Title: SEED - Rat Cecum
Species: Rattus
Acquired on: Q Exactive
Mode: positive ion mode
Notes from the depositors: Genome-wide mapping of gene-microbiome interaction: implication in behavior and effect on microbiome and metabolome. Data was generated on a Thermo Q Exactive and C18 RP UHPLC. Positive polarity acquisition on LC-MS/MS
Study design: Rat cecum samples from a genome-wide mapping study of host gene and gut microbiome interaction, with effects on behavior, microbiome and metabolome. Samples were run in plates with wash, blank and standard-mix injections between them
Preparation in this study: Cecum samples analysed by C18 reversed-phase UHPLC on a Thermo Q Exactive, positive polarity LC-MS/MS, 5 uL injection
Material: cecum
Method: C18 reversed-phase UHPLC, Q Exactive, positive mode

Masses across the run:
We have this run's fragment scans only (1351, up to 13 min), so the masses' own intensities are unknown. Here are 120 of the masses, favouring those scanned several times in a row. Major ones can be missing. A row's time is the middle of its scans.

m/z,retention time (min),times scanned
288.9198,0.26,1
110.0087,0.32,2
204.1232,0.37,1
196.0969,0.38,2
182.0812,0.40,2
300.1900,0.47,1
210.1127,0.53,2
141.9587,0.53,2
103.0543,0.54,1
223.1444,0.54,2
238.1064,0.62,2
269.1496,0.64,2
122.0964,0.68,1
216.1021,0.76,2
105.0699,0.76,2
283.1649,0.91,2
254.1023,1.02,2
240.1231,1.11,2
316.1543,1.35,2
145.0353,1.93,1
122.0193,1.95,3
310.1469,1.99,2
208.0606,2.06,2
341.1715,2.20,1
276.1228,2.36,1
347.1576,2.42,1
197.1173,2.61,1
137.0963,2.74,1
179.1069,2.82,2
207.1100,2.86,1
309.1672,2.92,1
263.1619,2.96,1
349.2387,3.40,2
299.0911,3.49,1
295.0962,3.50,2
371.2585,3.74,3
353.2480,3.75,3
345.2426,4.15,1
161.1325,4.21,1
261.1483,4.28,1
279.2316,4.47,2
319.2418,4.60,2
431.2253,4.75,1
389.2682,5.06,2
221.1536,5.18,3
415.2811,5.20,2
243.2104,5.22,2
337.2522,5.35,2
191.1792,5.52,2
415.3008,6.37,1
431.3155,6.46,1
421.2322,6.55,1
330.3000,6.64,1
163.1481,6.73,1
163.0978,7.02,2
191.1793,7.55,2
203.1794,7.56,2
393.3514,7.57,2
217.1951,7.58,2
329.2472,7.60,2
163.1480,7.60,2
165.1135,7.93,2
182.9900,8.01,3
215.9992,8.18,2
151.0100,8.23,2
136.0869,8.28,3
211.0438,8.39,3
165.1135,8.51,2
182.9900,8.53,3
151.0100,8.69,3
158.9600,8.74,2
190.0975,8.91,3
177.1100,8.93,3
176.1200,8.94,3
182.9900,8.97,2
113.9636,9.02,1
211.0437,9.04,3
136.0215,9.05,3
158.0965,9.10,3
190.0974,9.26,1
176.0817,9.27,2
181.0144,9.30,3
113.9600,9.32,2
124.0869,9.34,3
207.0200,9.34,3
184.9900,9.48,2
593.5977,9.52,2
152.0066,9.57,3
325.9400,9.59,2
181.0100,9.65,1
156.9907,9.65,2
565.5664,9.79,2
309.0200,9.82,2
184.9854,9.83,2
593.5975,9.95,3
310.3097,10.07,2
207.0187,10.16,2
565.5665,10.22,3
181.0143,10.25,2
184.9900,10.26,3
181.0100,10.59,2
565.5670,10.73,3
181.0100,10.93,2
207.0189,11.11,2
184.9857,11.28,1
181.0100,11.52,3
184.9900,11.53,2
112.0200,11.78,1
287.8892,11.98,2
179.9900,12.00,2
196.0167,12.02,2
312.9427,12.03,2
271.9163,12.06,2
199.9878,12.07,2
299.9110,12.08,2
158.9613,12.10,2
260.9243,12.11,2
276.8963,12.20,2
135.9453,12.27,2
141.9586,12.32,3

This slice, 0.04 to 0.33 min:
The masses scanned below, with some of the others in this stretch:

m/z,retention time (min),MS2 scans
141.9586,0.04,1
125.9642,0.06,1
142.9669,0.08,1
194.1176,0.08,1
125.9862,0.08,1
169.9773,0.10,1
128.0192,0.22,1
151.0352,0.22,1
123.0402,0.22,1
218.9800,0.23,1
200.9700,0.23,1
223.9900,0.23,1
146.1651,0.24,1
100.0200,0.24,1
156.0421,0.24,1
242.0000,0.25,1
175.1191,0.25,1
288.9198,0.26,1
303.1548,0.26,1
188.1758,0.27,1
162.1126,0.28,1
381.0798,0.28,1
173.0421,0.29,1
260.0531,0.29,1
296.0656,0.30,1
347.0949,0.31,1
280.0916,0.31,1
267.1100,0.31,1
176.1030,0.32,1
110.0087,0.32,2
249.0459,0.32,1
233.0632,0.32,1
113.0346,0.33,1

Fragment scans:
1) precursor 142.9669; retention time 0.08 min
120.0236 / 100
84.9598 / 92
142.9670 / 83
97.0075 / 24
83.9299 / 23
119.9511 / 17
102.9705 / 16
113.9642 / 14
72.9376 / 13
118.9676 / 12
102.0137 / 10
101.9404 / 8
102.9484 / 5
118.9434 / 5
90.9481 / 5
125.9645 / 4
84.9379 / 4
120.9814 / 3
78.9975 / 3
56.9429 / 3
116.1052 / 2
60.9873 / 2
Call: Likely inorganic or metal-containing ion.

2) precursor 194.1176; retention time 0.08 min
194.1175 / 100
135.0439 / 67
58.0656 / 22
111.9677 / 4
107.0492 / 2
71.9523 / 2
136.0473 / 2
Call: Tentatively (4-carboxyphenyl)methyl-trimethylazanium, C[N+](C)(C)Cc1ccc(C(=O)O)cc1 (C11H16NO2, [M]+).
Peak formulas, by exact mass:
m/z 58.0656 C3H8N+
m/z 135.0439 C8H7O2+
m/z 194.1175 C11H16NO2+ precursor
Ranked candidates for C11H16NO2 [M]+:
(4-carboxyphenyl)methyl-trimethylazanium, C[N+](C)(C)Cc1ccc(C(=O)O)cc1, p=0.58
(3-carboxyphenyl)methyl-trimethylazanium, C[N+](C)(C)Cc1cccc(C(=O)O)c1, p=0.06
other, p=0.36

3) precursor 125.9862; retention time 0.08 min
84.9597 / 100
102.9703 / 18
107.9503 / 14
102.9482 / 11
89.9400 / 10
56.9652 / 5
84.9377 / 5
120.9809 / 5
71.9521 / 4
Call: Likely inorganic or metal-containing ion.

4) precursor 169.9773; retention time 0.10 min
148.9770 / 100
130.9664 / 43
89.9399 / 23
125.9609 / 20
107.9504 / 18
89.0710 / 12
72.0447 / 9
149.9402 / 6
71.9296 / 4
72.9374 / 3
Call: Likely inorganic or metal-containing ion.

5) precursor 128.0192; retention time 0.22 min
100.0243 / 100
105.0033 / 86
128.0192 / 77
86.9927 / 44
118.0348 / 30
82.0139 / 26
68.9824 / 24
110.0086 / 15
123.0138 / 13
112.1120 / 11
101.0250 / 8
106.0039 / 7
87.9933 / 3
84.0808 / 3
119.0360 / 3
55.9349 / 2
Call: Reads as magnesium adduct ion (MgC3H6NO3+).

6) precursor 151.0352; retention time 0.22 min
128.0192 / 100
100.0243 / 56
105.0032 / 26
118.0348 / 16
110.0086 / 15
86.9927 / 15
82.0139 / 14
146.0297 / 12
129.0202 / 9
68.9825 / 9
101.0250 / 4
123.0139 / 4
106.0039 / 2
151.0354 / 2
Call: Reads as magnesium adduct ion (MgC5H7N2O2+).

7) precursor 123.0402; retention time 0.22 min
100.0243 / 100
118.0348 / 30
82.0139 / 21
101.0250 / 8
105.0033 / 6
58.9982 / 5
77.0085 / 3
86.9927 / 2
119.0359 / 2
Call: Reads as magnesium adduct ion (MgC4H7N2O+).

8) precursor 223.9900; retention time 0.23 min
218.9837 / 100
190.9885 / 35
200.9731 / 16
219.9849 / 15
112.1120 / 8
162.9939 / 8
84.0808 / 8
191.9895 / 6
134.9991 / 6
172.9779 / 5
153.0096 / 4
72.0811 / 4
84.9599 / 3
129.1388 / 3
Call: Likely metal adduct ion.

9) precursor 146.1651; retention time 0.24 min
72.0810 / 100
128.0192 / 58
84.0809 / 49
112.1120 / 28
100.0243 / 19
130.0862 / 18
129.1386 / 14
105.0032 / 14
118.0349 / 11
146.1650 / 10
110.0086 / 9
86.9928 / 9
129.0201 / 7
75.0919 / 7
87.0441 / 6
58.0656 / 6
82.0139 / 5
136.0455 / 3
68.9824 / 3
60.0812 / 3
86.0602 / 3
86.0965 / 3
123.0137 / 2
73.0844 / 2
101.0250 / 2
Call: [M+H]+ of C7H19N3, probably spermidine, NCCCCNCCCN. Some main peaks are unassigned, so the spectrum may be mixed.

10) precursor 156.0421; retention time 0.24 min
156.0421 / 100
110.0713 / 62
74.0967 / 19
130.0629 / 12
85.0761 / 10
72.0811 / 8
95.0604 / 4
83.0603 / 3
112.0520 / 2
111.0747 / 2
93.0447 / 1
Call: Likely inorganic or metal-containing ion. A better scan would help confirm this.

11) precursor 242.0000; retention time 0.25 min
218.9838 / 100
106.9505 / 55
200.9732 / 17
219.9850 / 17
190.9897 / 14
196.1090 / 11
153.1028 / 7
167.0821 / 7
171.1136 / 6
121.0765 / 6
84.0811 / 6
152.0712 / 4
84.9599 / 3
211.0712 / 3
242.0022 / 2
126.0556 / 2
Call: Likely inorganic or metal-containing ion.

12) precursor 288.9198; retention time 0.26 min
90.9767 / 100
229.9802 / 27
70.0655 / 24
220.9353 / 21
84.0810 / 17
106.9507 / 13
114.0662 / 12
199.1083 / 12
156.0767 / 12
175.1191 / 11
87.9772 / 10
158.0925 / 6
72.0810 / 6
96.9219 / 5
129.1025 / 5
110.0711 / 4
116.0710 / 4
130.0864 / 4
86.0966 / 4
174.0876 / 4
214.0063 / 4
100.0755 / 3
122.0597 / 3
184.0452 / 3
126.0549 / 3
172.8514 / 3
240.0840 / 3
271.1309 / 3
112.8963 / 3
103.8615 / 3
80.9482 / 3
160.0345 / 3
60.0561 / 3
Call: Likely inorganic or metal-containing ion. A better scan would help confirm this.

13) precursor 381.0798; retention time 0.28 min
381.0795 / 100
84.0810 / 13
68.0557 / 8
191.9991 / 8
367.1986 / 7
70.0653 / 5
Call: Likely inorganic or metal-containing ion. A better scan would help confirm this.

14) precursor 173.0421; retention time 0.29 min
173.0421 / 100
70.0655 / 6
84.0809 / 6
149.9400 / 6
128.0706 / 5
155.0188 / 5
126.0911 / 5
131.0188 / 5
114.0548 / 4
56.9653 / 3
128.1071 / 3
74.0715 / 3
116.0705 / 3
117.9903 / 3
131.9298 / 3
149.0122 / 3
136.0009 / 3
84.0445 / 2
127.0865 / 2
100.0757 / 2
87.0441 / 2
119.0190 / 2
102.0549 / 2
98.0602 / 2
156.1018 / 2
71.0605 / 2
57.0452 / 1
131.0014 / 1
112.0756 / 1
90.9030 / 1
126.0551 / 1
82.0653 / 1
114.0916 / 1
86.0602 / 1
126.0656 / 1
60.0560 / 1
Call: Small ions: 87.0441 C4H7O2+, 57.0452 C2H5N2+.

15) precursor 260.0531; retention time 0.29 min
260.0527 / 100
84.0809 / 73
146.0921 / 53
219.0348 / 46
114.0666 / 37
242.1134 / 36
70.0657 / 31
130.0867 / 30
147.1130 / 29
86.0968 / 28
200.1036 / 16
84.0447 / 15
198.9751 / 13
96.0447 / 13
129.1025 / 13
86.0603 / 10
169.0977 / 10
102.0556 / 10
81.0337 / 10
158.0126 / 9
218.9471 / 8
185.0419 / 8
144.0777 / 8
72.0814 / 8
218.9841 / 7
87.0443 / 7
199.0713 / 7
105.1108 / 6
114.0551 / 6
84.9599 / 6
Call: Best ion formula, uncertain: C11H11NNaO5+. Another ion of the same compound would help confirm this.

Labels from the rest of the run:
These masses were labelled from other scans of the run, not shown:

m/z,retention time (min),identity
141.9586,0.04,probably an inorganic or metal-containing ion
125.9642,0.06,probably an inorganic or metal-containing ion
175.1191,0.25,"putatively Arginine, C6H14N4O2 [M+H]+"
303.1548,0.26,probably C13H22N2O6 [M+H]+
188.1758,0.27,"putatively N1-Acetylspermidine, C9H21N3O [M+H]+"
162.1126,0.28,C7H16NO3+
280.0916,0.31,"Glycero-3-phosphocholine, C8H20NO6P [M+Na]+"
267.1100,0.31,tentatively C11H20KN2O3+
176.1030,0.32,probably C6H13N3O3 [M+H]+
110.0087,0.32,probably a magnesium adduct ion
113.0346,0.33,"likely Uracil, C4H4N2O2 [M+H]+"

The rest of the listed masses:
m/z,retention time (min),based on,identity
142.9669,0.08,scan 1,probably an inorganic or metal-containing ion
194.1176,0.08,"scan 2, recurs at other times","tentatively (4-carboxyphenyl)methyl-trimethylazanium, C11H16NO2 [M]+, usually a lab contaminant (perhaps background, or a peak's tail)"
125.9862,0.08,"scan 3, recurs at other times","probably an inorganic or metal-containing ion (perhaps background, or a peak's tail)"
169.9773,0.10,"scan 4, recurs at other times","probably an inorganic or metal-containing ion (perhaps background, or a peak's tail)"
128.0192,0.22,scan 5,probably a magnesium adduct ion
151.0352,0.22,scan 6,probably a magnesium adduct ion
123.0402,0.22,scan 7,probably a magnesium adduct ion
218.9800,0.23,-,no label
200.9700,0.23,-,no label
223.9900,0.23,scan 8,probably a metal adduct ion
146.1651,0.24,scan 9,"likely spermidine, C7H19N3 [M+H]+ (the spectrum may be mixed)"
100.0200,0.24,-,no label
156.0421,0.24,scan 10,probably an inorganic or metal-containing ion
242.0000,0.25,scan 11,probably an inorganic or metal-containing ion
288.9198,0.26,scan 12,probably an inorganic or metal-containing ion
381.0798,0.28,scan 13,probably an inorganic or metal-containing ion
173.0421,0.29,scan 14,no label
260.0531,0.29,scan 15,tentatively C11H11NNaO5+
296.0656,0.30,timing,probably [M+K]+ of the molecule that gives 280.0916 (Glycero-3-phosphocholine)
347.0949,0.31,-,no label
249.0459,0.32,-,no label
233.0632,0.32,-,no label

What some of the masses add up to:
- At 0.31 min, 2 masses probably come from one molecule, Glycero-3-phosphocholine (C8H20NO6P): 280.0916 [M+Na]+ and 296.0656 [M+K]+.